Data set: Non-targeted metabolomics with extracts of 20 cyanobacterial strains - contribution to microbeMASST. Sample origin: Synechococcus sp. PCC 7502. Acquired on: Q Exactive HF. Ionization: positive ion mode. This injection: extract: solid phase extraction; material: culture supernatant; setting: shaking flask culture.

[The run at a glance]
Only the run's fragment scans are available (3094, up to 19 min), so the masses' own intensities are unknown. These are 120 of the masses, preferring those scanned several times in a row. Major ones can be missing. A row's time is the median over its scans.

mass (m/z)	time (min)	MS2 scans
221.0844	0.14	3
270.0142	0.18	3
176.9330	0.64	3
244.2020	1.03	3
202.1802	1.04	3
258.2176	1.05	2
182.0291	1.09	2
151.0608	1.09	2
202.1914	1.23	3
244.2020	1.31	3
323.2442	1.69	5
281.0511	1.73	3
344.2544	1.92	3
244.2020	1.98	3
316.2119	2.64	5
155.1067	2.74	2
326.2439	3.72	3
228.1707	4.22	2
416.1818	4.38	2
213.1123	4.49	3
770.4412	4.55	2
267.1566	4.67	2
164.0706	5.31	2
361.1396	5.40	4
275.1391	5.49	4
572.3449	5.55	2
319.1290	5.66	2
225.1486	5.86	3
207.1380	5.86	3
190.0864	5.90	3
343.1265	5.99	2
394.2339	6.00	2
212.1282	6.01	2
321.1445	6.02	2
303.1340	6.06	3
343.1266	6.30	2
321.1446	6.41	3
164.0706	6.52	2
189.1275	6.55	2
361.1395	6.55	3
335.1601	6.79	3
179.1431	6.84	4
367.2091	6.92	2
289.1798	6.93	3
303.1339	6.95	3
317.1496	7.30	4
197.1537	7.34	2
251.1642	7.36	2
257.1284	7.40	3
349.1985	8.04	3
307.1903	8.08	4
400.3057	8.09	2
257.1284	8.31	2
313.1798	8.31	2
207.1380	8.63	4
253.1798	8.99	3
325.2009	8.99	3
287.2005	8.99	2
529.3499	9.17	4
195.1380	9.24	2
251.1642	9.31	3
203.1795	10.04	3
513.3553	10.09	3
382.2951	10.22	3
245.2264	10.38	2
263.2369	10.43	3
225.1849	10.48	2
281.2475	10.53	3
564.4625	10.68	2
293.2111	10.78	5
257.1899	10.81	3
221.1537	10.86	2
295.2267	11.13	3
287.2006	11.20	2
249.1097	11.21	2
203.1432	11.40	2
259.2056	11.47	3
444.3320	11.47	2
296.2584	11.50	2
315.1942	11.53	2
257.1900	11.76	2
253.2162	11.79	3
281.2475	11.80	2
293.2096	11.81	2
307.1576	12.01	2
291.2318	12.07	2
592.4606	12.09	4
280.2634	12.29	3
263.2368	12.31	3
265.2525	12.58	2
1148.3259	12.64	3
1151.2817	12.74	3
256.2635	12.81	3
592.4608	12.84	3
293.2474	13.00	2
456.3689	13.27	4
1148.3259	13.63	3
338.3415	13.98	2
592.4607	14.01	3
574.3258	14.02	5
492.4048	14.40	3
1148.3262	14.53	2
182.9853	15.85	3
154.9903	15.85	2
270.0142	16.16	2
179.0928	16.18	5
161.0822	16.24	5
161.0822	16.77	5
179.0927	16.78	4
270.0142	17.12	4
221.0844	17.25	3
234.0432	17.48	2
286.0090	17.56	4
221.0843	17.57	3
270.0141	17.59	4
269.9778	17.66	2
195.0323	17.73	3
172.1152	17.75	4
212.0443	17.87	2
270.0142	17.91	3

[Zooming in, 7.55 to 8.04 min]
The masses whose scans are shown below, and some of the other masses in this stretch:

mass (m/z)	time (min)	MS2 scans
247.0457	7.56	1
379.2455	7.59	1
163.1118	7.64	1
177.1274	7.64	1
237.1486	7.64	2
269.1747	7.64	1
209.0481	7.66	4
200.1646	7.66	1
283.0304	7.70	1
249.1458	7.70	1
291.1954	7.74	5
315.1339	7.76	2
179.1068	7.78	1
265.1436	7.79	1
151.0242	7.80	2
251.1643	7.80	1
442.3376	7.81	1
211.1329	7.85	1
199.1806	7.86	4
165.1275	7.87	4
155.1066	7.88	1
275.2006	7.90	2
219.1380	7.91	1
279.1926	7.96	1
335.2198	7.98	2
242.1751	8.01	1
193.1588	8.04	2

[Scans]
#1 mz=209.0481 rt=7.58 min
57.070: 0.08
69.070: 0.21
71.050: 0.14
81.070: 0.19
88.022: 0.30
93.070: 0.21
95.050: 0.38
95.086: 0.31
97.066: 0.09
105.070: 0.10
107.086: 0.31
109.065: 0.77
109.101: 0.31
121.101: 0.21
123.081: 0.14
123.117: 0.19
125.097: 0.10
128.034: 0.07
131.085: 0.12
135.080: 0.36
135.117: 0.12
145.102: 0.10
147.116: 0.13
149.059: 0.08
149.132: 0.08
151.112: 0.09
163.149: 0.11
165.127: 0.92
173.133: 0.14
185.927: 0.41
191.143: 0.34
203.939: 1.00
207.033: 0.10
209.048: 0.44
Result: Likely inorganic or metal-containing ion. A better scan would help confirm this. (p = 0.78)

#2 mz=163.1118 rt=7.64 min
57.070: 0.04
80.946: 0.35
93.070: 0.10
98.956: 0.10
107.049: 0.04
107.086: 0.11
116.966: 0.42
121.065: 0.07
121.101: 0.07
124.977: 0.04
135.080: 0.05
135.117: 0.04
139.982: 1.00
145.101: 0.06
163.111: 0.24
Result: Ion formula probably C11H15O+. Much of the strong signal is not assigned to this ion.

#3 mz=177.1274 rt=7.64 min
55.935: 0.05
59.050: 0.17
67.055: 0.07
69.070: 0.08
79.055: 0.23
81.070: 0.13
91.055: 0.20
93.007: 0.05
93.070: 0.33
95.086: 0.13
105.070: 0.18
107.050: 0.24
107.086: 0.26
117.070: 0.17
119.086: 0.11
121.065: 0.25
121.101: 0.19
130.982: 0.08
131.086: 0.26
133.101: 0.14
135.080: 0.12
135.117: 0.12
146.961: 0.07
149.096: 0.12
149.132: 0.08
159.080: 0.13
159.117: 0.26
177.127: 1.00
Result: The ion is C12H17O+. (p = 1.00).
Assigned peaks: 59.050 C3H7O+; 67.055 C5H7+; 69.070 C5H9+; 79.055 C6H7+ (C6H10O lost); 81.070 C6H9+ (C6H8O lost); 91.055 C7H7+ (C5H10O lost); 93.070 C7H9+ (C5H8O lost); 95.086 C7H11+ (C5H6O lost); 105.070 C8H9+ (C4H8O lost); 107.050 C7H7O+ (C5H10 lost); 107.086 C8H11+ (C4H6O lost); 117.070 C9H9+ (C3H8O lost); 119.086 C9H11+ (C3H6O lost); 121.065 C8H9O+ (C4H8 lost); 121.101 C9H13+ (C3H4O lost); 131.086 C10H11+ (C2H6O lost); 133.101 C10H13+ (C2H4O lost); 135.080 C9H11O+ (C3H6 lost); 135.117 C10H15+ (C2H2O lost); 149.096 C10H13O+ (C2H4 lost); 149.132 C11H17+ (CO lost); 159.117 C12H15+ (H2O lost); 177.127 C12H17O+ (precursor)

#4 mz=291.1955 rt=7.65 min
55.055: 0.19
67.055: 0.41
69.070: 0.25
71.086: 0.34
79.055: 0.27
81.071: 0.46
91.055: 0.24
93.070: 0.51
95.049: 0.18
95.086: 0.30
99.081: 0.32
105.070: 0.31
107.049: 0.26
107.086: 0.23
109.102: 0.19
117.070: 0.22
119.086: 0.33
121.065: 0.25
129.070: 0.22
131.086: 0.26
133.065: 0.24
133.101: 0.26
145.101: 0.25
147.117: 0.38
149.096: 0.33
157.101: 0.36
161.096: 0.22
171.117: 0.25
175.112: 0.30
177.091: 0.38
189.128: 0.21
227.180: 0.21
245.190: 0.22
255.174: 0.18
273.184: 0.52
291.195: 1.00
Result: The ion is C18H27O3+. (p = 1.00).
Assigned peaks: 55.055 C4H7+; 67.055 C5H7+; 69.070 C5H9+; 71.086 C5H11+; 79.055 C6H7+; 81.071 C6H9+; 91.055 C7H7+; 93.070 C7H9+; 95.049 C6H7O+; 95.086 C7H11+; 99.081 C6H11O+; 105.070 C8H9+; 107.049 C7H7O+; 107.086 C8H11+; 109.102 C8H13+; 117.070 C9H9+; 119.086 C9H11+; 121.065 C8H9O+; 129.070 C10H9+; 131.086 C10H11+; 133.065 C9H9O+; 133.101 C10H13+; 147.117 C11H15+; 149.096 C10H13O+; 157.101 C12H13+; 161.096 C11H13O+; 171.117 C13H15+; 175.112 C12H15O+; 177.091 C11H13O2+; 189.128 C13H17O+; 227.180 C17H23+ (CH2O2 + H2O lost); 245.190 C17H25O+ (CH2O2 lost); 291.195 C18H27O3+ (precursor)

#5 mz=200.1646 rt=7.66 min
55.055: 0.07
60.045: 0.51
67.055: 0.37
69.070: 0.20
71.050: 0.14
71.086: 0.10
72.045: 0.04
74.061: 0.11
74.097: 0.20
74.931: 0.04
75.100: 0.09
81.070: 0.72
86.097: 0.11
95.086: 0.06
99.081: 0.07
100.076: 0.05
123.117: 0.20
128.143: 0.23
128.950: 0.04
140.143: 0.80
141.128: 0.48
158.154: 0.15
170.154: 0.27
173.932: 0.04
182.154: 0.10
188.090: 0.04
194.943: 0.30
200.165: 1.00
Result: The ion is C11H22NO2+. (p = 0.97).
Assigned peaks: 55.055 C4H7+; 60.045 C2H6NO+; 67.055 C5H7+; 69.070 C5H9+; 71.050 C4H7O+; 71.086 C5H11+; 72.045 C3H6NO+; 74.061 C3H8NO+; 74.097 C4H12N+; 81.070 C6H9+; 86.097 C5H12N+; 95.086 C7H11+; 99.081 C6H11O+; 100.076 C5H10NO+; 123.117 C9H15+ (C2H7NO2 lost); 128.143 C8H18N+ (C3H4O2 lost); 140.143 C9H18N+ (C2H4O2 lost); 141.128 C9H17O+ (C2H5NO lost); 158.154 C9H20NO+ (C2H2O lost); 170.154 C10H20NO+ (CH2O lost); 182.154 C11H20NO+ (H2O lost); 200.165 C11H22NO2+ (precursor)

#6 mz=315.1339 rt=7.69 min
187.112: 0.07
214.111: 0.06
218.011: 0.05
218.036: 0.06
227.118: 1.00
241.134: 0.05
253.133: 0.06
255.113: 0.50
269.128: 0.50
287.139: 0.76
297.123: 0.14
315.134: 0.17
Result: Ion C17H19N2O4+, likely [M+H]+ of C17H18N2O4; structure open. (p = 0.79).
Candidates for C17H18N2O4 [M+H]+, with the chance of each: C=CC1=C(C)C(=O)NC1=Cc1[nH]c(C=O)c(CCC(=O)O)c1C (24%); C=CC1=C(C)C(=Cc2[nH]c(C=O)c(CCC(=O)O)c2C)NC1=O (6%); not listed (70%)
Assigned peaks: 187.112 C13H15O+; 227.118 C14H15N2O+ (C3H4O3 lost); 241.134 C15H17N2O+ (C2H2O3 lost); 255.113 C15H15N2O2+ (C2H4O2 lost); 269.128 C16H17N2O2+ (CH2O2 lost); 287.139 C16H19N2O3+ (CO lost); 297.123 C17H17N2O3+ (H2O lost); 315.134 C17H19N2O4+ (precursor)

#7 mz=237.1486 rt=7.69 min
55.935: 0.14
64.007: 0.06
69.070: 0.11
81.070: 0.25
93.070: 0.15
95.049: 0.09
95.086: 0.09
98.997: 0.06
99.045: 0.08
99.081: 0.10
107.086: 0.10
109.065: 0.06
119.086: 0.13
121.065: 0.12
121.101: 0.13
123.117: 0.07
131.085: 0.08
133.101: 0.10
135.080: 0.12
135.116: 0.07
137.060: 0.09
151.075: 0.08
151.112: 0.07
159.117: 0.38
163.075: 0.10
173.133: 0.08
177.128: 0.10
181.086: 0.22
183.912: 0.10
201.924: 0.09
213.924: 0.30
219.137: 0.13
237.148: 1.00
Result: Ion C14H21O3+, likely [M+H]+ of C14H20O3; structure open. (p = 0.86).
Assigned peaks: 69.070 C5H9+; 81.070 C6H9+; 93.070 C7H9+; 95.049 C6H7O+; 95.086 C7H11+; 99.045 C5H7O2+; 99.081 C6H11O+; 107.086 C8H11+; 109.065 C7H9O+; 119.086 C9H11+; 121.065 C8H9O+; 121.101 C9H13+; 123.117 C9H15+; 131.085 C10H11+; 133.101 C10H13+; 135.080 C9H11O+; 137.060 C8H9O2+; 151.075 C9H11O2+ (C5H10O lost); 151.112 C10H15O+ (C4H6O2 lost); 159.117 C12H15+ (C2H6O3 lost); 163.075 C10H11O2+ (C4H10O lost); 173.133 C13H17+ (CH2O2 + H2O lost); 177.128 C12H17O+ (C2H4O2 lost); 181.086 C10H13O3+ (C4H8 lost); 237.148 C14H21O3+ (precursor)

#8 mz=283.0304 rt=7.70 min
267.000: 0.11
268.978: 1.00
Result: Likely inorganic or metal-containing ion. (p = 0.80)

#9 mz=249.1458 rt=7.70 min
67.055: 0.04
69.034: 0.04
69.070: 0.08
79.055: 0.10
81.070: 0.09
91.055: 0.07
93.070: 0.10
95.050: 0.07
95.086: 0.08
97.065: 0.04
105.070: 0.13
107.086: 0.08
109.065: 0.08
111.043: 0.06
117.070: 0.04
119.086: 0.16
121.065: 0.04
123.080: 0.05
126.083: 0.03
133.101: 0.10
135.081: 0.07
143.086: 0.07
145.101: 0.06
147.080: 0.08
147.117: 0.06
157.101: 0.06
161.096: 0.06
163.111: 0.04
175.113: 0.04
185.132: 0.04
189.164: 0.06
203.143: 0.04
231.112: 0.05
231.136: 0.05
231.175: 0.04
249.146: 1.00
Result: Ion formula probably C13H22NaO3+. Another ion of the same compound would help confirm this. (p = 0.72).
Assigned peaks: 67.055 C5H7+; 69.034 C4H5O+; 69.070 C5H9+; 79.055 C6H7+; 81.070 C6H9+; 91.055 C7H7+; 93.070 C7H9+; 95.050 C6H7O+; 95.086 C7H11+; 97.065 C6H9O+; 105.070 C8H9+; 107.086 C8H11+; 109.065 C7H9O+; 111.043 C6H7O2+; 117.070 C9H9+; 119.086 C9H11+; 121.065 C8H9O+; 123.080 C8H11O+; 133.101 C10H13+; 135.081 C9H11O+; 143.086 C11H11+; 145.101 C11H13+; 147.080 C10H11O+; 147.117 C11H15+; 157.101 C12H13+; 161.096 C11H13O+; 163.111 C11H15O+; 175.113 C12H15O+; 231.136 C13H20NaO2+ (H2O lost); 249.146 C13H22NaO3+ (precursor)

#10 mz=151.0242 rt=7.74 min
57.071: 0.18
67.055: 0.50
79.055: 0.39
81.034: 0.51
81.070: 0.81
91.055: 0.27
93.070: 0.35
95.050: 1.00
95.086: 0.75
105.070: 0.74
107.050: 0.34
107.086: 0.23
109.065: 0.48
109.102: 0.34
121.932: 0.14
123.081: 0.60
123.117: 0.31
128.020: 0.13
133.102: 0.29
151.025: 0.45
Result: Low-mass fragments fit 81.034 C5H5O+. No confident formula. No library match.

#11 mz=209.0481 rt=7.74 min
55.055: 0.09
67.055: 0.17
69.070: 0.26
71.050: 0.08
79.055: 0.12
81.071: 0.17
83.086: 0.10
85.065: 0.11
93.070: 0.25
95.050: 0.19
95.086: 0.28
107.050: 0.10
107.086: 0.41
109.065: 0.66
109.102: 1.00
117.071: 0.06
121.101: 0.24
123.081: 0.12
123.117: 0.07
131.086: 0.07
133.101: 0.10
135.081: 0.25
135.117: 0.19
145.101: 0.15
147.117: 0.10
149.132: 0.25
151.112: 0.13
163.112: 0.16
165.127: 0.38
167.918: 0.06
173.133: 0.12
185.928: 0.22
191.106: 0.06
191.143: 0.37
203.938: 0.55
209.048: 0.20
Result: Likely inorganic or metal-containing ion. A better scan would help confirm this. (p = 0.78)

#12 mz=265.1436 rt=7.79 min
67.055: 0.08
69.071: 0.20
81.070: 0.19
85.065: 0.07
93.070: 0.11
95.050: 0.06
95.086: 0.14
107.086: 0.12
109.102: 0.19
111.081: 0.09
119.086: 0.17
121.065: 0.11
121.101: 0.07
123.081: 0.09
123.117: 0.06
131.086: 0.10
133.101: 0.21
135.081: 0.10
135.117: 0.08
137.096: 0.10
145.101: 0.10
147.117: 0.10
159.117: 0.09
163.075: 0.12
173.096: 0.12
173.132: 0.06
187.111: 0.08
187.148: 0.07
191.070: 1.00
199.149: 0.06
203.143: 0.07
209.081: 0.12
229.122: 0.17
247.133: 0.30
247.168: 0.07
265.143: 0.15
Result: Ion C15H21O4+, likely [M+H]+ of C15H20O4; structure open. (p = 0.85).
Candidates for C15H20O4 [M+H]+, with the chance of each: Hulupinic acid, CC(C)=CCC1(CC=C(C)C)C(=O)C(O)=C(O)C1=O (17%); not listed (83%)
Assigned peaks: 67.055 C5H7+; 69.071 C5H9+; 81.070 C6H9+; 85.065 C5H9O+; 93.070 C7H9+; 95.050 C6H7O+; 95.086 C7H11+; 107.086 C8H11+; 109.102 C8H13+; 111.081 C7H11O+; 119.086 C9H11+; 121.065 C8H9O+; 121.101 C9H13+; 123.081 C8H11O+; 123.117 C9H15+; 131.086 C10H11+; 133.101 C10H13+; 135.081 C9H11O+; 135.117 C10H15+; 137.096 C9H13O+; 145.101 C11H13+; 147.117 C11H15+; 159.117 C12H15+; 163.075 C10H11O2+; 173.096 C12H13O+ (C3H8O3 lost); 173.132 C13H17+ (C2H4O4 lost); 187.111 C13H15O+ (C2H6O3 lost); 191.070 C11H11O3+ (C4H10O lost); 203.143 C14H19O+ (CH2O3 lost); 209.081 C11H13O4+ (C4H8 lost); 229.122 C15H17O2+ (2 H2O lost); 247.133 C15H19O3+ (H2O lost); 265.143 C15H21O4+ (precursor)

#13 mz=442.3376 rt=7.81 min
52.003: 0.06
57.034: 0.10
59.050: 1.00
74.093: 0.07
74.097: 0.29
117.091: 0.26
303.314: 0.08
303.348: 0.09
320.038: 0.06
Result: The ion is C21H48NO8+. (p = 0.91). Class: Organooxygen compounds.
Assigned peaks: 57.034 C3H5O+; 59.050 C3H7O+; 117.091 C6H13O2+

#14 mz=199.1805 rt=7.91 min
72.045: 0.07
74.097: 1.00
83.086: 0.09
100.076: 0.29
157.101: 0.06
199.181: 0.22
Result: Ion C11H23N2O+, likely [M+H]+ of C11H22N2O; structure open. (p = 0.94). Class: Organic carbonic acids and derivatives.
Candidates for C11H22N2O [M+H]+, with the chance of each: 3-cyclohexyl-1,1-diethylurea, CCN(CC)C(=O)NC1CCCCC1 (20%); not listed (80%)
Assigned peaks: 72.045 C3H6NO+; 74.097 C4H12N+; 83.086 C6H11+; 100.076 C5H10NO+ (C6H13N lost); 199.181 C11H23N2O+ (precursor)

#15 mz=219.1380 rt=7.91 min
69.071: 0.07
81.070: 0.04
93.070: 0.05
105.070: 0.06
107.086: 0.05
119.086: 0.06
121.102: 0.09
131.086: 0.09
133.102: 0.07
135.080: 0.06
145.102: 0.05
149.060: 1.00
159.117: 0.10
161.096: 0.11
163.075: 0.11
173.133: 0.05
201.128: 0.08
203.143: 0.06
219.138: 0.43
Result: The ion is C14H19O2+. (p = 1.00).
Assigned peaks: 69.071 C5H9+; 81.070 C6H9+; 93.070 C7H9+; 105.070 C8H9+; 107.086 C8H11+; 119.086 C9H11+; 121.102 C9H13+ (C5H6O2 lost); 131.086 C10H11+ (C4H8O2 lost); 133.102 C10H13+ (C4H6O2 lost); 135.080 C9H11O+ (C5H8O lost); 145.102 C11H13+ (C3H6O2 lost); 149.060 C9H9O2+ (C5H10 lost); 159.117 C12H15+ (C2H4O2 lost); 161.096 C11H13O+ (C3H6O lost); 163.075 C10H11O2+ (C4H8 lost); 173.133 C13H17+ (CH2O2 lost); 201.128 C14H17O+ (H2O lost); 219.138 C14H19O2+ (precursor)

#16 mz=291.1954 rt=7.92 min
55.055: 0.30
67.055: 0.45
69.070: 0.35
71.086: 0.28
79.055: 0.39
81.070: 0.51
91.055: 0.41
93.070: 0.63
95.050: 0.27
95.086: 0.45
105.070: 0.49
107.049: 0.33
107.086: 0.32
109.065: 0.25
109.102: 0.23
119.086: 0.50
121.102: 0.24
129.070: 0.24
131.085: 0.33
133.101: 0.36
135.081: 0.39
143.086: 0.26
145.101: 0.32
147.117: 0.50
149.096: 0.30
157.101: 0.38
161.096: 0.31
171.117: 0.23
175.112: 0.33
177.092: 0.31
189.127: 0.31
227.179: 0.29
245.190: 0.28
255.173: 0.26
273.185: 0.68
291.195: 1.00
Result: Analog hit: FA 18:4;O | [M+H-H2O]+ | delta +15.9949 | +O. That gives C18H27O3+. Probably an extra oxygen (hydroxylated or oxidized form); the site is not known. The formula is firmer than the structure.
Assigned peaks: 55.055 C4H7+; 67.055 C5H7+; 69.070 C5H9+; 79.055 C6H7+; 81.070 C6H9+; 91.055 C7H7+; 93.070 C7H9+; 95.050 C6H7O+; 95.086 C7H11+; 105.070 C8H9+; 107.049 C7H7O+; 107.086 C8H11+; 109.065 C7H9O+; 109.102 C8H13+; 119.086 C9H11+; 121.102 C9H13+; 131.085 C10H11+; 133.101 C10H13+; 135.081 C9H11O+; 143.086 C11H11+; 145.101 C11H13+; 147.117 C11H15+; 149.096 C10H13O+; 157.101 C12H13+; 161.096 C11H13O+; 171.117 C13H15+; 175.112 C12H15O+; 189.127 C13H17O+; 273.185 C18H25O2+ (H2O lost); 291.195 C18H27O3+ (precursor)

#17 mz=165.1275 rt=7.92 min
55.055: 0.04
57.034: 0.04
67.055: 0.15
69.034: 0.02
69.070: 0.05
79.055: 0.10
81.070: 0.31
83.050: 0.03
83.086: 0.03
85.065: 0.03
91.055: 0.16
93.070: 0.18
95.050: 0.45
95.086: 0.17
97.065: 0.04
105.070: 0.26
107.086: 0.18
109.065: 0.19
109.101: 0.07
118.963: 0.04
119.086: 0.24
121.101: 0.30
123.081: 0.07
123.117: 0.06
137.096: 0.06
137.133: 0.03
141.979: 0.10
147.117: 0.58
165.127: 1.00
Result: The ion is C11H17O+. (p = 1.00).
Assigned peaks: 55.055 C4H7+; 57.034 C3H5O+; 67.055 C5H7+ (C6H10O lost); 69.034 C4H5O+ (C7H12 lost); 69.070 C5H9+ (C6H8O lost); 79.055 C6H7+ (C5H10O lost); 81.070 C6H9+ (C5H8O lost); 83.050 C5H7O+ (C6H10 lost); 83.086 C6H11+ (C5H6O lost); 85.065 C5H9O+ (C6H8 lost); 91.055 C7H7+ (C4H10O lost); 93.070 C7H9+ (C4H8O lost); 95.050 C6H7O+ (C5H10 lost); 95.086 C7H11+ (C4H6O lost); 97.065 C6H9O+ (C5H8 lost); 105.070 C8H9+ (C3H8O lost); 107.086 C8H11+ (C3H6O lost); 109.065 C7H9O+ (C4H8 lost); 109.101 C8H13+ (C3H4O lost); 119.086 C9H11+ (C2H6O lost); 121.101 C9H13+ (C2H4O lost); 123.081 C8H11O+ (C3H6 lost); 123.117 C9H15+ (C2H2O lost); 137.096 C9H13O+ (C2H4 lost); 137.133 C10H17+ (CO lost); 147.117 C11H15+ (H2O lost); 165.127 C11H17O+ (precursor)

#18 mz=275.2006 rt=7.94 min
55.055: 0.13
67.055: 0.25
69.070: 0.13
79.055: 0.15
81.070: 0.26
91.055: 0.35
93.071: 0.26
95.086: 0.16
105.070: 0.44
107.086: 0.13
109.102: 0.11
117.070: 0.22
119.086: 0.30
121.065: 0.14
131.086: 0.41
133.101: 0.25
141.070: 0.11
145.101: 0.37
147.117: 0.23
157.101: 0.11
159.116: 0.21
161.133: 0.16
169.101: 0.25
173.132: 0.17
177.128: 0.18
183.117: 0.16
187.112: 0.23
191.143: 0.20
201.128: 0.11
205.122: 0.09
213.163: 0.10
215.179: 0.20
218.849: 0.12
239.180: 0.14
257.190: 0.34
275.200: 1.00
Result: The ion is C18H27O2+. (p = 1.00).
Assigned peaks: 55.055 C4H7+; 67.055 C5H7+; 69.070 C5H9+; 79.055 C6H7+; 81.070 C6H9+; 91.055 C7H7+; 93.071 C7H9+; 95.086 C7H11+; 105.070 C8H9+; 107.086 C8H11+; 109.102 C8H13+; 117.070 C9H9+; 119.086 C9H11+; 121.065 C8H9O+; 131.086 C10H11+; 133.101 C10H13+; 141.070 C11H9+; 145.101 C11H13+; 147.117 C11H15+; 157.101 C12H13+; 159.116 C12H15+; 161.133 C12H17+; 177.128 C12H17O+ (C6H10O lost); 187.112 C13H15O+ (C5H12O lost); 191.143 C13H19O+ (C5H8O lost); 201.128 C14H17O+ (C4H10O lost); 205.122 C13H17O2+ (C5H10 lost); 215.179 C16H23+ (C2H4O2 lost); 239.180 C18H23+ (2 H2O lost); 275.200 C18H27O2+ (precursor)

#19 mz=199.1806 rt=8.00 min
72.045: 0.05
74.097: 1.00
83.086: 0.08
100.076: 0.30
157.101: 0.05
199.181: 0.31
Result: Ion C11H23N2O+, likely [M+H]+ of C11H22N2O; structure open. (p = 0.95). Class: Organic carbonic acids and derivatives.
Candidates for C11H22N2O [M+H]+, with the chance of each: 3-cyclohexyl-1,1-diethylurea, CCN(CC)C(=O)NC1CCCCC1 (20%); not listed (80%)
Assigned peaks: 72.045 C3H6NO+; 74.097 C4H12N+; 83.086 C6H11+; 100.076 C5H10NO+ (C6H13N lost); 199.181 C11H23N2O+ (precursor)

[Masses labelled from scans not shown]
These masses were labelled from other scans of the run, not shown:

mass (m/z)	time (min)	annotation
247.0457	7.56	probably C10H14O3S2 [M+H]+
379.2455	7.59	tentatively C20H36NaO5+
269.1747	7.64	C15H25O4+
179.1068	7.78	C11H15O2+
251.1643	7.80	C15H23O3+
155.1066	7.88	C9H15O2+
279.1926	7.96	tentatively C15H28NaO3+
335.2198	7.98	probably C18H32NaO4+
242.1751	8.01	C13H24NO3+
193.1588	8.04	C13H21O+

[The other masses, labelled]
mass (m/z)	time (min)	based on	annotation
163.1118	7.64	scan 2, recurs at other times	tentatively C11H15O+ (the spectrum may be mixed) (perhaps background, or a peak's tail)
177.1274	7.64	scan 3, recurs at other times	C12H17O+ (perhaps background, or a peak's tail)
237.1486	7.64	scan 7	probably C14H20O3 [M+H]+
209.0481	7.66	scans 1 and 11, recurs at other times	probably an inorganic or metal-containing ion (perhaps background, or a peak's tail)
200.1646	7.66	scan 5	C11H22NO2+
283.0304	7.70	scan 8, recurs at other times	probably an inorganic or metal-containing ion (perhaps background, or a peak's tail)
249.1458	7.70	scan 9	tentatively C13H22NaO3+
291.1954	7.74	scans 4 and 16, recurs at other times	C18H27O3+ (perhaps background, or a peak's tail)
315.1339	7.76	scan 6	probably C17H18N2O4 [M+H]+
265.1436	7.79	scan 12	probably C15H20O4 [M+H]+
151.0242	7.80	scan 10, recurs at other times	unknown (perhaps background, or a peak's tail)
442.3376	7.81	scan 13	C21H48NO8+
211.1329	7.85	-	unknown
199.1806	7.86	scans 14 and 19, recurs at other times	probably C11H22N2O [M+H]+ (perhaps background, or a peak's tail)
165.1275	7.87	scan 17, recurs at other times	C11H17O+ (perhaps background, or a peak's tail)
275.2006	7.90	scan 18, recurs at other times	C18H27O2+ (perhaps background, or a peak's tail)
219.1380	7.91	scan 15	C14H19O2+